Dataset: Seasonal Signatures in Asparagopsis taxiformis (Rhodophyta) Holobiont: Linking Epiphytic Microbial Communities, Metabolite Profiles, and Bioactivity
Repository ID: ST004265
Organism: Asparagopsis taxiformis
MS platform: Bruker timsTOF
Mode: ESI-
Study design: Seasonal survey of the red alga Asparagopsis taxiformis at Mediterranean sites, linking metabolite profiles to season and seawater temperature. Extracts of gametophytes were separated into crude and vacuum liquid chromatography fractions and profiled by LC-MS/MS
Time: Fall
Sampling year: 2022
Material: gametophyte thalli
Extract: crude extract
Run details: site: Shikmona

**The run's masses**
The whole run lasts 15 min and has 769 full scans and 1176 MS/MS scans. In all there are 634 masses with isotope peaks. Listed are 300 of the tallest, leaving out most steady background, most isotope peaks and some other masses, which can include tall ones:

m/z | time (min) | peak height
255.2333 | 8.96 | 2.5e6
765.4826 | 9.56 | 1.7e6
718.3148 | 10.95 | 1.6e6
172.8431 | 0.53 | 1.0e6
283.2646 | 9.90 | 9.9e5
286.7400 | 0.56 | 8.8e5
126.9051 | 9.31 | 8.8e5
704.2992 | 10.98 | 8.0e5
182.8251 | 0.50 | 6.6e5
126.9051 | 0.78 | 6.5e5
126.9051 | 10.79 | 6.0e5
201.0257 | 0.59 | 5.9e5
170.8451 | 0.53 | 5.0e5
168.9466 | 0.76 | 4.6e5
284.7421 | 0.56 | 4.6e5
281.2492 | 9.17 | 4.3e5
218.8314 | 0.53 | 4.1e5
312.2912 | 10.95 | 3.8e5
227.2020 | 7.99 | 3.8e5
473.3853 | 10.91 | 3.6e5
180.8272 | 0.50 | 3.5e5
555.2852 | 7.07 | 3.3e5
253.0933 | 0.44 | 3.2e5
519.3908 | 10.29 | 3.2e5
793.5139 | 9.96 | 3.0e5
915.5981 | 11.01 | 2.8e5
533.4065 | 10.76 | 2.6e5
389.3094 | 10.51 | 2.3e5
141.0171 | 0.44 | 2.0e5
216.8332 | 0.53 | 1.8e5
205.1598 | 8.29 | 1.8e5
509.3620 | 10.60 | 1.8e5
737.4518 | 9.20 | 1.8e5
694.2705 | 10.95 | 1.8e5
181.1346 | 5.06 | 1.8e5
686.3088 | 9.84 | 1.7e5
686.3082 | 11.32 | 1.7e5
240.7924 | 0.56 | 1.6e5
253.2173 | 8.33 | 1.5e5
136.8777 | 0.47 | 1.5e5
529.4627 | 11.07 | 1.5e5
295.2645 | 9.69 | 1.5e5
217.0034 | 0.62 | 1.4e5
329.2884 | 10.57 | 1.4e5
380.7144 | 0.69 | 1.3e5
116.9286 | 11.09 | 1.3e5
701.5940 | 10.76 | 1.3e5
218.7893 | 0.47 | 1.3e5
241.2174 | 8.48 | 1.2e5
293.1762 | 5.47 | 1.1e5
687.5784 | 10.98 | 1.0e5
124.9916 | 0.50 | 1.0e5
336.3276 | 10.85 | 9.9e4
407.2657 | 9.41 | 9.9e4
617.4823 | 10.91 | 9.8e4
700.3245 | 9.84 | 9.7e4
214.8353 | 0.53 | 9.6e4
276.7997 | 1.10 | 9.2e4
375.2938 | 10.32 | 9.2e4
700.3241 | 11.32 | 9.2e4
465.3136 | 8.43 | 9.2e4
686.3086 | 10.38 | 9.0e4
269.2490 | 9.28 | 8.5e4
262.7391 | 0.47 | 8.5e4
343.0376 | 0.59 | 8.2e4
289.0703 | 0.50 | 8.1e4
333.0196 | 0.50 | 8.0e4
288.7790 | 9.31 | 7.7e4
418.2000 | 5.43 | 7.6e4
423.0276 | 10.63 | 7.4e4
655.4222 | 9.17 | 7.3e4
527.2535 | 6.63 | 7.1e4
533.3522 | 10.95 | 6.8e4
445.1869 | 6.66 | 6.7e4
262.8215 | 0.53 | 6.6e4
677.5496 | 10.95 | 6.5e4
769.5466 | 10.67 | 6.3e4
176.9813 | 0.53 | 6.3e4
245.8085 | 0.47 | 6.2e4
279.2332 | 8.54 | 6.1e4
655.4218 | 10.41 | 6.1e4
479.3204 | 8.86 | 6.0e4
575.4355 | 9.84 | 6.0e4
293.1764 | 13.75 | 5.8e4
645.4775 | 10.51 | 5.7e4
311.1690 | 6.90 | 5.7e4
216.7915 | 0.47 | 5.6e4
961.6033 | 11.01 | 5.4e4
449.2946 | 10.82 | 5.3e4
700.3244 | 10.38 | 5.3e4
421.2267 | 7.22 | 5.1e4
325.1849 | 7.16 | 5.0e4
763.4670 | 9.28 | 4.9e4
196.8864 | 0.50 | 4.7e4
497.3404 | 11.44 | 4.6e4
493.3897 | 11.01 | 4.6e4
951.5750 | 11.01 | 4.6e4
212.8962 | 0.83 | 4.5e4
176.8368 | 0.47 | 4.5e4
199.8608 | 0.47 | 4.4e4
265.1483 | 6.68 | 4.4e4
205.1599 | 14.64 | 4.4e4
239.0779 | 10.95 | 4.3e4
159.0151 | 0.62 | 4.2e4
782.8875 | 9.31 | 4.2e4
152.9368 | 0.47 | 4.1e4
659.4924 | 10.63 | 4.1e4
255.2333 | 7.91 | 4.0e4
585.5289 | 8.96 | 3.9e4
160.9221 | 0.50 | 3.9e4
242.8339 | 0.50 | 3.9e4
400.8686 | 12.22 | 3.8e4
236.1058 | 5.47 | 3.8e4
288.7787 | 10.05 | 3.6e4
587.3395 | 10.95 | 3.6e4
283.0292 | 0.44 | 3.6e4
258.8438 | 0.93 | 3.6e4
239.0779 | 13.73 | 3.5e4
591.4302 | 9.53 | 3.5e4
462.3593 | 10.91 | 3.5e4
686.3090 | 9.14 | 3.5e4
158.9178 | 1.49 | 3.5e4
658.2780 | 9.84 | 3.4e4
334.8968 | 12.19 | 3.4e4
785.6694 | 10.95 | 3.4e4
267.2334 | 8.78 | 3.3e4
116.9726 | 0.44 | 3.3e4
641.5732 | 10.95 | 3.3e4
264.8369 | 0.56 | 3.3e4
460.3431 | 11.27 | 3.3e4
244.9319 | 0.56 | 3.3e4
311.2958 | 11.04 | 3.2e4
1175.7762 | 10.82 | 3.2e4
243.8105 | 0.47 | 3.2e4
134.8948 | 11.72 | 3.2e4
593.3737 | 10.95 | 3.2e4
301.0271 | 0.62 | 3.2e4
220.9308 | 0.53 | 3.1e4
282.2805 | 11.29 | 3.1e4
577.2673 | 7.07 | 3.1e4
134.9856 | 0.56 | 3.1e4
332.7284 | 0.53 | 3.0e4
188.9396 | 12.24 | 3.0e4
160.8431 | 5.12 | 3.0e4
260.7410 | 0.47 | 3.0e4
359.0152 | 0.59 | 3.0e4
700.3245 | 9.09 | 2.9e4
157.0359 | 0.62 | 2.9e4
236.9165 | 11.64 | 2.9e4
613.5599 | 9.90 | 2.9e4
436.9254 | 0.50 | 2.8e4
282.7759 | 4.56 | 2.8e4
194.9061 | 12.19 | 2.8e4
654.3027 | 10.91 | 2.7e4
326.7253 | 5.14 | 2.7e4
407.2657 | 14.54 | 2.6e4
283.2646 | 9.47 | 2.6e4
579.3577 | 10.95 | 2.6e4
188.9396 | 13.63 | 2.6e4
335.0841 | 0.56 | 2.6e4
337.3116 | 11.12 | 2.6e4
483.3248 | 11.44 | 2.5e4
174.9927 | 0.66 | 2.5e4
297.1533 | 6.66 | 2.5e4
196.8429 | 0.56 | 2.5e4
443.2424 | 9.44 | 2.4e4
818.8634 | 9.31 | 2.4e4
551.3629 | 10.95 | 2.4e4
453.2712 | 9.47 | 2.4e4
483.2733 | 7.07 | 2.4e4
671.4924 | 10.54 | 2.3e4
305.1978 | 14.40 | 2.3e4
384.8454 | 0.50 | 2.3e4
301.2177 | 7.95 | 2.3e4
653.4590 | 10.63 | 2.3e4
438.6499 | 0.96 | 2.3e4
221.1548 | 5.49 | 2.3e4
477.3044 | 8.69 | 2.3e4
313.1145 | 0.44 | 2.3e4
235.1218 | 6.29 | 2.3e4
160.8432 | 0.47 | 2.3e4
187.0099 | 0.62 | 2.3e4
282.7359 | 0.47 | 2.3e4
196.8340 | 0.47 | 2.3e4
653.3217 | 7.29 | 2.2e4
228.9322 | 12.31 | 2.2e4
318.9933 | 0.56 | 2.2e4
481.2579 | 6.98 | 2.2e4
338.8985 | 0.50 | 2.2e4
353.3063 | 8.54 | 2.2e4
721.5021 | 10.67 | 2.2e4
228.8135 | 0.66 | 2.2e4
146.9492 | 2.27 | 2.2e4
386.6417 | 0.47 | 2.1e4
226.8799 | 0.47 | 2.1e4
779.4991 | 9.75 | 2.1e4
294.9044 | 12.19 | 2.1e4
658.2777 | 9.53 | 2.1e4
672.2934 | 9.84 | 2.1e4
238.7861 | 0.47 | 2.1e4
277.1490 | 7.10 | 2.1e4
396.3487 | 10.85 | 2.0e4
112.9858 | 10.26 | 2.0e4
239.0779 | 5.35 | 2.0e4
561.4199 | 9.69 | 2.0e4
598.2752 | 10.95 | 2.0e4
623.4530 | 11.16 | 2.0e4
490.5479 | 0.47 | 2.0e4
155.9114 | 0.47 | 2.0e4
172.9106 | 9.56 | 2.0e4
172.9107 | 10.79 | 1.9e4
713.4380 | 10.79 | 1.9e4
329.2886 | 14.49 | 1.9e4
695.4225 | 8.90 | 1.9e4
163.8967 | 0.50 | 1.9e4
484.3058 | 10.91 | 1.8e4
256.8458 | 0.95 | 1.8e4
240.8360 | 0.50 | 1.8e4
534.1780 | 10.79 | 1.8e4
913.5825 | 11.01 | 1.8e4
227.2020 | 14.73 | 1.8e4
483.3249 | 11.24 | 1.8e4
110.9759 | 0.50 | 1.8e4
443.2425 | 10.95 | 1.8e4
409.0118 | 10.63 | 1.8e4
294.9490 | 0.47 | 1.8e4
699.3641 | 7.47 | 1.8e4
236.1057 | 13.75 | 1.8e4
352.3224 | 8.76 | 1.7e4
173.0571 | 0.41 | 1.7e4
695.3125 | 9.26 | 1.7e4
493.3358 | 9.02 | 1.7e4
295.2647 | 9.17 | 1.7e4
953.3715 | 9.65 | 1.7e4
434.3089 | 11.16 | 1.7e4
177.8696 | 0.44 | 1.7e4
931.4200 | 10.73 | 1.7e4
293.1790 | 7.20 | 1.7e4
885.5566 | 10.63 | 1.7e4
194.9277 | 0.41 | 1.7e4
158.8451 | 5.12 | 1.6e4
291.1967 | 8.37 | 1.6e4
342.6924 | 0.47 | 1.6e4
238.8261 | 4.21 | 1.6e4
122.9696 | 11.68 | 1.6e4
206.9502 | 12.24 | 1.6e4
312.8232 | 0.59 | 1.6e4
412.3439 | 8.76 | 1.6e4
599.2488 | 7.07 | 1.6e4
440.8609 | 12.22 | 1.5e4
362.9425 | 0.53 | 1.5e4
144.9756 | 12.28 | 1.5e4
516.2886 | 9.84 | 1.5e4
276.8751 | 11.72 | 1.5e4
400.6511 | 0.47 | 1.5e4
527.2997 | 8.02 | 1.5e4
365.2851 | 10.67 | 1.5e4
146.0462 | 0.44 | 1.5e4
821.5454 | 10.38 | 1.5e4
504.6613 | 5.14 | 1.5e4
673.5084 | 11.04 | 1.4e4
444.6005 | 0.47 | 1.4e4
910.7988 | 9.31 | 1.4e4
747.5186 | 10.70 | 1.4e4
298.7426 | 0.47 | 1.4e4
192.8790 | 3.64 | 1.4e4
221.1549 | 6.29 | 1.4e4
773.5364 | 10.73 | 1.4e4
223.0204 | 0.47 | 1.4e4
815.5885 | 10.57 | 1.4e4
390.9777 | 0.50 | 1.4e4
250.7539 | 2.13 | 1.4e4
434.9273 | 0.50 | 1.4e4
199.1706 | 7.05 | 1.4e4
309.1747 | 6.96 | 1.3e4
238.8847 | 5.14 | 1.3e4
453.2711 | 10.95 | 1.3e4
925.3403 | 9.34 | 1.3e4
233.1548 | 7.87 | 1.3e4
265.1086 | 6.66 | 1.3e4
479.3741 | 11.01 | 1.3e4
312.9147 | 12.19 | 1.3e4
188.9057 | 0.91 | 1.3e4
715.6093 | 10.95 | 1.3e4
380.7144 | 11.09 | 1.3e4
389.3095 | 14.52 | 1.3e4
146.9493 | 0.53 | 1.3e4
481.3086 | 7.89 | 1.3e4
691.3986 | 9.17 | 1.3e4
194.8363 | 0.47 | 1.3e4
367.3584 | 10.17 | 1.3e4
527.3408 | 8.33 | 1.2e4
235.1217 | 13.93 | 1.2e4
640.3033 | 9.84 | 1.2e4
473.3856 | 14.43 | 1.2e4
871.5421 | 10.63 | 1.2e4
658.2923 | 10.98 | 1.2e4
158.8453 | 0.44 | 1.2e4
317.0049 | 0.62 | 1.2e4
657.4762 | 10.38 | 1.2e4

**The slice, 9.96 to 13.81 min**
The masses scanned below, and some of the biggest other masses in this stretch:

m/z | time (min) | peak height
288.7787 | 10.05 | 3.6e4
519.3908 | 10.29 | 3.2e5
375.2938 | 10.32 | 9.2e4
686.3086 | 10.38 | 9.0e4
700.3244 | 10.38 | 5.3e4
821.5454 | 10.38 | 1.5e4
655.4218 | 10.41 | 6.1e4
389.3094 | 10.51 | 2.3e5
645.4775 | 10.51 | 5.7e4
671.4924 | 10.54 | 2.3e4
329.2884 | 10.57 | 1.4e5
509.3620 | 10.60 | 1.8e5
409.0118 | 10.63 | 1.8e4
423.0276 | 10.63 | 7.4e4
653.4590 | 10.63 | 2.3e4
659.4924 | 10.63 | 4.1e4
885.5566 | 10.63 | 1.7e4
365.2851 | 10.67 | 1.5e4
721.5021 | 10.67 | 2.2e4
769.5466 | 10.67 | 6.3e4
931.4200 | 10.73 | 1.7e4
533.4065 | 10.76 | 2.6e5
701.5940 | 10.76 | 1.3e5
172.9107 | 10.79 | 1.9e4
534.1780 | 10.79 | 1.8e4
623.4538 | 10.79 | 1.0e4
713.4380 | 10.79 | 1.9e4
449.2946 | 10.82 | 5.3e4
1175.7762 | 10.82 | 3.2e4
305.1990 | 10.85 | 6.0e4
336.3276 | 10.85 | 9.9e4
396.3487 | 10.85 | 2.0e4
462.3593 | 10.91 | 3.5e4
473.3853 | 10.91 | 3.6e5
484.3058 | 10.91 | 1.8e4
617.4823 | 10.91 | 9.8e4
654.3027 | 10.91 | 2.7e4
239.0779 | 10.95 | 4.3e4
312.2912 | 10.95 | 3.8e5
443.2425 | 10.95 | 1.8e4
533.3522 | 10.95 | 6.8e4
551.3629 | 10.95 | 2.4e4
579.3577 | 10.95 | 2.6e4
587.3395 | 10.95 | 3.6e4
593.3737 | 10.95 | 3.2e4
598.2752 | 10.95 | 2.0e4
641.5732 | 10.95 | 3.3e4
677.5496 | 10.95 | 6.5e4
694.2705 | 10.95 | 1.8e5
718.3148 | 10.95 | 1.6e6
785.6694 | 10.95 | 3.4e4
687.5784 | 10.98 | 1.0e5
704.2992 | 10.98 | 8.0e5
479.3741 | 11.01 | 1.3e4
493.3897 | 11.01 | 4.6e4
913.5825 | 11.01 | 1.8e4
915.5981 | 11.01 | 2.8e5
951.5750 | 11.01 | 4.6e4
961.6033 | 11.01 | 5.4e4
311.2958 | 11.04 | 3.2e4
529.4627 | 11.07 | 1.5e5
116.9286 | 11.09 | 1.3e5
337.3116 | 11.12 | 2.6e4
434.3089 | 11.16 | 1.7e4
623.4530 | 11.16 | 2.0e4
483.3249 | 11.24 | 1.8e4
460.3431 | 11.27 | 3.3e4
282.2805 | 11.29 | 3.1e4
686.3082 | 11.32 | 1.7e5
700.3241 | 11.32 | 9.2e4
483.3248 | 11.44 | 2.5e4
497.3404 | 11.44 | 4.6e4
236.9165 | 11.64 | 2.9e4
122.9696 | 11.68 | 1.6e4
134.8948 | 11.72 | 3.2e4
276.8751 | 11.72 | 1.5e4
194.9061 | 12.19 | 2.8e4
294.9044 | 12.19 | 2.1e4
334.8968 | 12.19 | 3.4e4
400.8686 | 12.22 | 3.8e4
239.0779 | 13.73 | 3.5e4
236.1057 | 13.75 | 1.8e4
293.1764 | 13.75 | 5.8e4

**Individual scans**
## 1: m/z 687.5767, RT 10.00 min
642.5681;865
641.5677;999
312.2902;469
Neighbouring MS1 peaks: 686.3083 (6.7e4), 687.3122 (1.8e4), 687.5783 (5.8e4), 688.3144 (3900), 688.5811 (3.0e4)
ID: Best ion formula, uncertain: C40H79O8-. A better scan would help confirm this. Some main peaks are unassigned, so the spectrum may be mixed.

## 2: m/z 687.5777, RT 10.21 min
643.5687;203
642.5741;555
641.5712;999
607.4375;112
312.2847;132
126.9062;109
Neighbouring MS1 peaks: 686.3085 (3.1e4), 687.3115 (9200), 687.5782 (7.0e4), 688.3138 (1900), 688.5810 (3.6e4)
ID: Reads as inorganic or metal-containing ion. Estimated probability 0.80.

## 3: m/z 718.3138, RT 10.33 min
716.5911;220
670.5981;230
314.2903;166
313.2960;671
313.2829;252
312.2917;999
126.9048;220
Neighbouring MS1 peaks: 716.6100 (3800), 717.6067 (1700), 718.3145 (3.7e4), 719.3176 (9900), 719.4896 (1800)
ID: Level 4: C35H42FN9O7 | [M-H]-.

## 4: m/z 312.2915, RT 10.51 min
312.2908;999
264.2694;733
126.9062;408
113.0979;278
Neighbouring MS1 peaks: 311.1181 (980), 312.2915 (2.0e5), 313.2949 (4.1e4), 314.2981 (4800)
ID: The ion is C19H38NO2-. Estimated probability 0.93.
Annotated peaks:
312.2908 C19H38NO2- (precursor)
264.2694 C18H34N-
113.0979 C7H13O-

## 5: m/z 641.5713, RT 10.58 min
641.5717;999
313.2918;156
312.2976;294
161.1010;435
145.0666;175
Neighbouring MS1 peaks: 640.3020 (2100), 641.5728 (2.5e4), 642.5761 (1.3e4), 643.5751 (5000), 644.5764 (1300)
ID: This mass peaks at the same time as that of scan 1, and together they fit one molecule, C39H78O6, as [M+HCOO]- there and [M-H]- here. The ion is then C39H77O6-.

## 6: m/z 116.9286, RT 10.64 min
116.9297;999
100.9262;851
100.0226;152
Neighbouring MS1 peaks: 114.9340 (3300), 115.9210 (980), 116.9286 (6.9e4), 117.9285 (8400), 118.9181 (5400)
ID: Reads as inorganic or metal-containing ion. A better scan would help confirm this. Estimated probability 0.78.

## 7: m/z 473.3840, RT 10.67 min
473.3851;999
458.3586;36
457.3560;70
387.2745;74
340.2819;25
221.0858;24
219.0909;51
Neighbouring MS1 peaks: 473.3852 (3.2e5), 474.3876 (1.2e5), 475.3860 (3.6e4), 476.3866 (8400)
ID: The ion is C27H53O6-. A better scan would help confirm this.

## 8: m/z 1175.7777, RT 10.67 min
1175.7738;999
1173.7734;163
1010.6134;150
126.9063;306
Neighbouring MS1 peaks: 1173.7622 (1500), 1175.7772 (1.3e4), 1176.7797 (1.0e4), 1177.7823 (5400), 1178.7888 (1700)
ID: Best ion formula, uncertain: C66H112O15P-. A better scan would help confirm this.

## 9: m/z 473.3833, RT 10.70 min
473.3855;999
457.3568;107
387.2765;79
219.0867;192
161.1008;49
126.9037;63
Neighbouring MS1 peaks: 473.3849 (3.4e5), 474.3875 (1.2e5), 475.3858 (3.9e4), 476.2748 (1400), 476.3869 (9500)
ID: Best ion formula, uncertain: C27H53O6-. A better scan would help confirm this. Estimated probability 0.88.
Annotated peaks:
473.3855 C27H53O6- (precursor)
387.2765 C21H39O6-
219.0867 C9H15O6-

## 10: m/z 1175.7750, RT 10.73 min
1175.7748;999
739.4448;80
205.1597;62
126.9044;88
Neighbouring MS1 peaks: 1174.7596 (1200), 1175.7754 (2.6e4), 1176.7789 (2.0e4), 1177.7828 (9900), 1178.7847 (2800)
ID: Best ion formula, uncertain: C73H107O12-. Estimated probability 0.54.
Annotated peaks:
1175.7748 C73H107O12- (precursor)
739.4448 C43H63O10-
205.1597 C14H21O-

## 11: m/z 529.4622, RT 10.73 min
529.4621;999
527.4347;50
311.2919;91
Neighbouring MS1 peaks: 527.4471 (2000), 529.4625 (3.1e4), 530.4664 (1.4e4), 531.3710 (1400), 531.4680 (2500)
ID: Best ion formula, uncertain: C35H61O3-.

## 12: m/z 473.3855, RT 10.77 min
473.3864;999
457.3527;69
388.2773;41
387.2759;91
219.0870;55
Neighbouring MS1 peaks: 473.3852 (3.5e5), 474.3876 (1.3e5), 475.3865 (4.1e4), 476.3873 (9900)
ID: The ion is C27H53O6-. A better scan would help confirm this. Estimated probability 0.92.
Annotated peaks:
473.3864 C27H53O6- (precursor)
457.3527 C26H49O6-
387.2759 C21H39O6-
219.0870 C9H15O6-

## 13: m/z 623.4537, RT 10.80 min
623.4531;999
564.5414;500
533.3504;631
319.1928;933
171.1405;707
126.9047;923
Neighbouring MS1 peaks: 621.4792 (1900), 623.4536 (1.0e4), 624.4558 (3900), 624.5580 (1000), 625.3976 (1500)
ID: Best ion formula, uncertain: C36H63O8-.

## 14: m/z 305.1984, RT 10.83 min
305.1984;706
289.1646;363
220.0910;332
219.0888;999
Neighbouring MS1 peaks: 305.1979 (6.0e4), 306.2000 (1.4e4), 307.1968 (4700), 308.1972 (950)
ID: Best ion formula, uncertain: C15H29O6-. A better scan would help confirm this.

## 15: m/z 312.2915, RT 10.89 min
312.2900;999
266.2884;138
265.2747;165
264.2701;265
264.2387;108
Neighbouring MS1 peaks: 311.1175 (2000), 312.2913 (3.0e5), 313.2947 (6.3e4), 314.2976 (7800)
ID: The ion is C19H38NO2-. A better scan would help confirm this.

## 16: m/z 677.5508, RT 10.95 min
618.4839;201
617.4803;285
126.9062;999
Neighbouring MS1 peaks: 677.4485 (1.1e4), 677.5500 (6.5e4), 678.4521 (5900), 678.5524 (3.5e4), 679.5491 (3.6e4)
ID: This mass peaks at the same time as that of scan 1, and the two masses fit one molecule, C39H78O6, as [M+HCOO]- there and [M+Cl]- here. From this scan alone: Reads as inorganic or metal-containing ion. A better scan would help confirm this. Estimated probability 0.78.

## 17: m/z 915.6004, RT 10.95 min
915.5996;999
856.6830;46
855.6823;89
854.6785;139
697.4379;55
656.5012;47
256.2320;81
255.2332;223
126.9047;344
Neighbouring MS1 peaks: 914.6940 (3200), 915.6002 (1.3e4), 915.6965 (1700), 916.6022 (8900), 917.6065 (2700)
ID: Best ion formula, uncertain: C56H83O10-. A better scan would help confirm this.

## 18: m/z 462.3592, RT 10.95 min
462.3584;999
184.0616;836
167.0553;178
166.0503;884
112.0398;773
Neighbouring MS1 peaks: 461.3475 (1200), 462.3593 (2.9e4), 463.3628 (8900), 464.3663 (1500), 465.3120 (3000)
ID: Best ion formula, uncertain: C28H48NO4-. Estimated probability 0.57.
Annotated peaks:
462.3584 C28H48NO4- (precursor)
184.0616 C8H10NO4-
166.0503 C8H8NO3-
112.0398 C5H6NO2-

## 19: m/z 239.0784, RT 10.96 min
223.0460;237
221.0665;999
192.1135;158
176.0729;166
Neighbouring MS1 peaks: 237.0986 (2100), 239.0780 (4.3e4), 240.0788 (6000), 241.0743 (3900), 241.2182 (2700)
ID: C8H15O8-; most likely C8H16O8 as [M-H]-. No structure assigned. A better scan would help confirm this. Estimated probability 0.77.
Annotated peaks:
223.0460 C7H11O8-
221.0665 C8H13O7-
Candidates for C8H16O8 [M-H]-, with the chance of each:
3,4,5,6,7,8-hexahydroxyoctanoic acid, O=C(O)CC(O)C(O)C(O)C(O)C(O)CO, p=0.05
cyclooctane-1,2,3,4,5,6,7,8-octol, OC1C(O)C(O)C(O)C(O)C(O)C(O)C1O, p=0.05
2,4,5,6,7,8-hexahydroxyoctanoic acid, O=C(O)C(O)CC(O)C(O)C(O)C(O)CO (in silico), p=0.03
something else, p=0.87

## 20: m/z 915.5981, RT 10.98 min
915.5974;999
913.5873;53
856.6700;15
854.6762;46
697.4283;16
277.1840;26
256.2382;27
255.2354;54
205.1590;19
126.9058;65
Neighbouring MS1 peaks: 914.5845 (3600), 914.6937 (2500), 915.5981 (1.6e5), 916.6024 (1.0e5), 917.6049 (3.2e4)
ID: Best ion formula, uncertain: C56H83O10-. A better scan would help confirm this.

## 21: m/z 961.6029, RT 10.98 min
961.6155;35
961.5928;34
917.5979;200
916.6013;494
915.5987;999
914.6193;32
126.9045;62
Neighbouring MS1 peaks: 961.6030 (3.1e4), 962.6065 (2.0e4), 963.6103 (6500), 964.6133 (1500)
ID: Elutes with scan 17, and the two masses fit one molecule, C56H84O10, as [M-H]- there and [M+HCOO]- here. From this scan alone: Best ion formula, uncertain: C50H90O15P-. Estimated probability 0.59.
Annotated peaks:
961.5928 C50H90O15P- (precursor)
915.5987 C49H88O13P-

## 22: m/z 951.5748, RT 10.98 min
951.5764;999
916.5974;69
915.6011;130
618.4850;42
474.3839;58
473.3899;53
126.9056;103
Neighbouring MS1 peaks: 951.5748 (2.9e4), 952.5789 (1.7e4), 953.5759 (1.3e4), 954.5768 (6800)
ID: Comes out with scan 17, and together they fit one molecule, C56H84O10, as [M-H]- there and [M+Cl]- here. The ion is then C56H84ClO10-.
Annotated peaks:
951.5764 C56H84ClO10- (precursor)
915.6011 C56H83O10-
618.4850 C38H66O6-•

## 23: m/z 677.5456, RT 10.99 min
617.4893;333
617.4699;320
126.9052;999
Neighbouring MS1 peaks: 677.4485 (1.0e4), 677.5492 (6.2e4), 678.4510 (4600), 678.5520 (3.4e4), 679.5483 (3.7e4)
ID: This mass peaks at the same time as that of scan 1, and together they fit one molecule, C39H78O6, as [M+HCOO]- there and [M+Cl]- here. Without that clue: Reads as inorganic or metal-containing ion. A better scan would help confirm this. Estimated probability 0.78.

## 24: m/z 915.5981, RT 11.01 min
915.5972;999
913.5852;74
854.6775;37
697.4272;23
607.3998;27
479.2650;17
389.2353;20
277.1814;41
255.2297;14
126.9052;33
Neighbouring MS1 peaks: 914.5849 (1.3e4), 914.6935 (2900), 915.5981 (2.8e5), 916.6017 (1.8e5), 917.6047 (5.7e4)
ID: Appears at about the same time as scan 22, and together they fit one molecule, C56H84O10, as [M+Cl]- there and [M-H]- here. The ion is then C56H83O10-.

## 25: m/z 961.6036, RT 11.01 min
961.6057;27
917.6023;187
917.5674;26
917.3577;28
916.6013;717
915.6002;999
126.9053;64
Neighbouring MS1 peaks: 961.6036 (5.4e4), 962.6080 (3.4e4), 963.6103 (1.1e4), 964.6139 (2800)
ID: Appears at about the same time as scan 22, and the two masses fit one molecule, C56H84O10, as [M+Cl]- there and [M+HCOO]- here. From this scan alone: Best ion formula, uncertain: C50H90O15P-. Estimated probability 0.59.
Annotated peaks:
961.6057 C50H90O15P- (precursor)
916.6013 C49H89O13P-•
915.6002 C49H88O13P-

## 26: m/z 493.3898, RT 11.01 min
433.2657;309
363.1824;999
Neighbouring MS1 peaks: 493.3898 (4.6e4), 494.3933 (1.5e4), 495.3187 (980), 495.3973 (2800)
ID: Best ion formula, uncertain: C30H53O5-. This ion alone may not settle the call. Some main peaks are unassigned, so the spectrum may be mixed.

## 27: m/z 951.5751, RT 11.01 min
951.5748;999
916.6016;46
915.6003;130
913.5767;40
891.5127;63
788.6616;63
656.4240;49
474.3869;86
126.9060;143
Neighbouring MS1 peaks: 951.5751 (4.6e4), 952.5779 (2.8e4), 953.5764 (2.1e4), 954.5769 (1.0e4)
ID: Comes out with scan 17, and together they fit one molecule, C56H84O10, as [M-H]- there and [M+Cl]- here. The ion is then C56H84ClO10-.

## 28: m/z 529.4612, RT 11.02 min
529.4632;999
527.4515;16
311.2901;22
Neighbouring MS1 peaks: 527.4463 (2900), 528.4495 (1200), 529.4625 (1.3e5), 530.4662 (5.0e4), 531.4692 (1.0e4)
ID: Best ion formula, uncertain: C35H61O3-. A better scan would help confirm this.

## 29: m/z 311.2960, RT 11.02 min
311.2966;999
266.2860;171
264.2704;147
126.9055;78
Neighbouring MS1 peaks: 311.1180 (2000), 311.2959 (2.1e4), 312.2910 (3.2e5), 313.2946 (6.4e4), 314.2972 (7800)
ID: The ion is C20H39O2-. A better scan would help confirm this.

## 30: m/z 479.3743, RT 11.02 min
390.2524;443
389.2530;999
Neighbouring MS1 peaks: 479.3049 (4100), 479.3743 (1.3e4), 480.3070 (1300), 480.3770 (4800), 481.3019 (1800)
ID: Best ion formula, uncertain: C29H51O5-. A better scan would help confirm this. Some main peaks are unassigned, so the spectrum may be mixed.

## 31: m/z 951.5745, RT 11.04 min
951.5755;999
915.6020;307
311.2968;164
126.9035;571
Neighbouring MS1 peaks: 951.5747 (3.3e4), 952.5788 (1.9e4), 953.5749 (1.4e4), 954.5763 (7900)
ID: Elutes with scan 17, and the two masses fit one molecule, C56H84O10, as [M-H]- there and [M+Cl]- here. That would make the ion C56H84ClO10-.

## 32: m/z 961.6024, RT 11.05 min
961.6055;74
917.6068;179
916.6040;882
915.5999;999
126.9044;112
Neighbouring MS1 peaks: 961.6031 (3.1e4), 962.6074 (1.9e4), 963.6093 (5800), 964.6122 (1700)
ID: Comes out with scan 22, and the two masses fit one molecule, C56H84O10, as [M+Cl]- there and [M+HCOO]- here. From this scan alone: Best ion formula, uncertain: C50H90O15P-. Estimated probability 0.59.
Annotated peaks:
961.6055 C50H90O15P- (precursor)
916.6040 C49H89O13P-•
915.5999 C49H88O13P-

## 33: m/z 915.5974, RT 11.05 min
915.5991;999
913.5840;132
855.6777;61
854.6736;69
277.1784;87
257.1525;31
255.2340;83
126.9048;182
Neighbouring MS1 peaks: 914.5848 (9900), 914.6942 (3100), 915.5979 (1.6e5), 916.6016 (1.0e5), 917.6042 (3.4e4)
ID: Elutes with scan 22, and together they fit one molecule, C56H84O10, as [M+Cl]- there and [M-H]- here. So this ion is probably C56H83O10-.

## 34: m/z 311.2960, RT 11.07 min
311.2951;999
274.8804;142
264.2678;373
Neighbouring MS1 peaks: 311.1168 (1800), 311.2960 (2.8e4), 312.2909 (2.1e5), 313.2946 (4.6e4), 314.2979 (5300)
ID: The ion is C20H39O2-. A better scan would help confirm this.

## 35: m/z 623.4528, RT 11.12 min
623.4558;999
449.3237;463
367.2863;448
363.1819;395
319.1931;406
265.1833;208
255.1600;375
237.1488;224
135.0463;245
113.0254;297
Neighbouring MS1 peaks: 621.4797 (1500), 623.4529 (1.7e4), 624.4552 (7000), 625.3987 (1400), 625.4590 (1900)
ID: Best ion formula, uncertain: C36H63O8-. A better scan would help confirm this.

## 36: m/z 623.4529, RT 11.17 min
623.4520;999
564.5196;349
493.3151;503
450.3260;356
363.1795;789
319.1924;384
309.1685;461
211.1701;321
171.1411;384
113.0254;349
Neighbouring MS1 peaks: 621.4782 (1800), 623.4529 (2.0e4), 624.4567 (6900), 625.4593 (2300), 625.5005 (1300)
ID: Best ion formula, uncertain: C36H63O8-. A better scan would help confirm this.

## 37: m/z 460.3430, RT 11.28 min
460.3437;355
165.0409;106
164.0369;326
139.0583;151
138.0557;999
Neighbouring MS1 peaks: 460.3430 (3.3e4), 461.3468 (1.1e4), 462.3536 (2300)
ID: The ion is C28H46NO4-. A better scan would help confirm this. Estimated probability 0.92.
Annotated peaks:
460.3437 C28H46NO4- (precursor)
138.0557 C7H8NO2-
Candidates for C28H47NO4 [M-H]-, with the chance of each:
CC(=CCOC(=O)CCC1=C(C)C(O)=NC1=O)CCCC(C)CCCC(C)CCCC(C)C, p=0.22
something else, p=0.78

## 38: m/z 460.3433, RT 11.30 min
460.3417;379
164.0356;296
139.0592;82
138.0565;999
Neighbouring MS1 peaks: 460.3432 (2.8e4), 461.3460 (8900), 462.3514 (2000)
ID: Best ion formula, uncertain: C28H46NO4-. Estimated probability 0.54.
Annotated peaks:
460.3417 C28H46NO4- (precursor)
164.0356 C8H6NO3-
138.0565 C7H8NO2-
Candidates for C28H47NO4 [M-H]-, with the chance of each:
CC(=CCOC(=O)CCC1=C(C)C(O)=NC1=O)CCCC(C)CCCC(C)CCCC(C)C, p=0.45
something else, p=0.55

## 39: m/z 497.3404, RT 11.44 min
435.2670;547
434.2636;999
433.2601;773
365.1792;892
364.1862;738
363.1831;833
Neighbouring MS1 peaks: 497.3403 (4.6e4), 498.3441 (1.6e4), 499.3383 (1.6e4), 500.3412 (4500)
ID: Best ion formula, uncertain: C29H50ClO4-. This ion alone may not settle the call. Some main peaks are unassigned, so the spectrum may be mixed.

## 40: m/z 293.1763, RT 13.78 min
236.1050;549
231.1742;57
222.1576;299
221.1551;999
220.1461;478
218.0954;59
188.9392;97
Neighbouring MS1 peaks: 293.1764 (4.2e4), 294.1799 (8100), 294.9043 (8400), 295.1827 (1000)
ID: The ion is C17H25O4-. Estimated probability 1.00.
Annotated peaks:
236.1050 C13H16O4-•
221.1551 C14H21O2-
220.1461 C14H20O2-•

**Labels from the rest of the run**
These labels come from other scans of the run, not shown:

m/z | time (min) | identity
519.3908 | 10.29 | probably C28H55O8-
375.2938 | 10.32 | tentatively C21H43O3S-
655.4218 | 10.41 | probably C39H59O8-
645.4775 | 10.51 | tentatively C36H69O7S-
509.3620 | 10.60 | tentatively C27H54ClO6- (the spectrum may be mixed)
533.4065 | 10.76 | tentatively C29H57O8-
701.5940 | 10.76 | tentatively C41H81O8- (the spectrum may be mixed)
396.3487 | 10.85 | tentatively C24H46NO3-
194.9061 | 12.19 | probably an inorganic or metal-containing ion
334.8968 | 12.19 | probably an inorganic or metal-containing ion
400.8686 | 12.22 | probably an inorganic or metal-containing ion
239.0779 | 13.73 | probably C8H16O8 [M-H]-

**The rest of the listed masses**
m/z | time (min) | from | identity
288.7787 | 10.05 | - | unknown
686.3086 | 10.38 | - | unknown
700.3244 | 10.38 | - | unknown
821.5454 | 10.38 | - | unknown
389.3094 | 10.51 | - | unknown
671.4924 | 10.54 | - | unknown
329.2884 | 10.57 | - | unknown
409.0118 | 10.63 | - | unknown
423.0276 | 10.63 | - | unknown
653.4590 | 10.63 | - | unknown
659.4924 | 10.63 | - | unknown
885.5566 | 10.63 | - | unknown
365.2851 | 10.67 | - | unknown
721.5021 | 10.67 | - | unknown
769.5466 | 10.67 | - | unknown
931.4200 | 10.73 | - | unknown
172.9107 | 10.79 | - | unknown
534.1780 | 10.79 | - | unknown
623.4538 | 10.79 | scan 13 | tentatively C36H63O8-
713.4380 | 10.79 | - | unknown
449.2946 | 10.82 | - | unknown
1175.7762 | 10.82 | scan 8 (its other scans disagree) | tentatively C66H112O15P-
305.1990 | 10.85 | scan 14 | tentatively C15H29O6-
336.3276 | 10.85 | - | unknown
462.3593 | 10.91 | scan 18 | tentatively C28H48NO4-
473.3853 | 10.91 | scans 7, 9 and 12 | probably C27H53O6-
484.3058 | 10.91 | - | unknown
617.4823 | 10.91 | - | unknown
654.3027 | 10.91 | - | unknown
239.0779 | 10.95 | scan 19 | probably C8H16O8 [M-H]-
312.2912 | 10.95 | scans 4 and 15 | C19H38NO2-
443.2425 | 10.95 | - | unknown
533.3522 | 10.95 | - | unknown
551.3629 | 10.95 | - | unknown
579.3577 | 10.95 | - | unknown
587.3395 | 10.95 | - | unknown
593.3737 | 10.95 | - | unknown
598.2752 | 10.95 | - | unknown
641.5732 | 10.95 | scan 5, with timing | probably [M-H]- of the molecule that gives 687.5784 (tentatively C39H78O6)
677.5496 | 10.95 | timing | probably [M+Cl]- of the molecule that gives 687.5784 (tentatively C39H78O6)
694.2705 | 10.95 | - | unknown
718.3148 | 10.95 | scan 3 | probably C35H42FN9O7 [M-H]-
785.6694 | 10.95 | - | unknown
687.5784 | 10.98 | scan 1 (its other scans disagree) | tentatively C40H79O8- (the spectrum may be mixed), which with 641.5732 and 677.5496 fits [M+HCOO]- of C39H78O6
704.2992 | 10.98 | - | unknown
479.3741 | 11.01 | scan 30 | tentatively C29H51O5- (the spectrum may be mixed)
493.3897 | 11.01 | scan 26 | tentatively C30H53O5- (the spectrum may be mixed)
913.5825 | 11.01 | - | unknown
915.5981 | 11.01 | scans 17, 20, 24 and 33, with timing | probably [M-H]- of the molecule that gives 951.5750 (C56H84O10)
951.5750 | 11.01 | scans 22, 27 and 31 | probably C56H84O10 [M+Cl]-
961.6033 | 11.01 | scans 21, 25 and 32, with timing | tentatively C50H90O15P-, though it may just be [M+HCOO]- of the molecule that gives 951.5750 (C56H84O10)
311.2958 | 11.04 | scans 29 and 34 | probably C20H39O2-
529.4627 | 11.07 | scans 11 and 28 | tentatively C35H61O3-
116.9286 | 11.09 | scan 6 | probably an inorganic or metal-containing ion
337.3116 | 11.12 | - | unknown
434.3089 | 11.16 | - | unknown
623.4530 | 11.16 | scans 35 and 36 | tentatively C36H63O8-
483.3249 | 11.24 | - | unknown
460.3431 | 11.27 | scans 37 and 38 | probably C28H46NO4-
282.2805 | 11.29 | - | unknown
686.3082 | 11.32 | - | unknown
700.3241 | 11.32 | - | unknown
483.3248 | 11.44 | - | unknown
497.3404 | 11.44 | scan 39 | tentatively C29H50ClO4- (the spectrum may be mixed)
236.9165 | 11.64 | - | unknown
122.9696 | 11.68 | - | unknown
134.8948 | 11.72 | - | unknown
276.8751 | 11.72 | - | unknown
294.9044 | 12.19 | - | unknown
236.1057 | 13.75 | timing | probably an in-source fragment of the molecule that gives 293.1764 (C17H25O4-)
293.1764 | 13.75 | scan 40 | C17H25O4-

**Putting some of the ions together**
- At 10.98 min, 3 masses probably come from one molecule, C39H78O6: 687.5784 [M+HCOO]-, 641.5732 [M-H]- and 677.5496 [M+Cl]-.
- At 11.01 min, 2 masses probably come from one molecule, C56H84O10: 951.5750 [M+Cl]- and 915.5981 [M-H]-.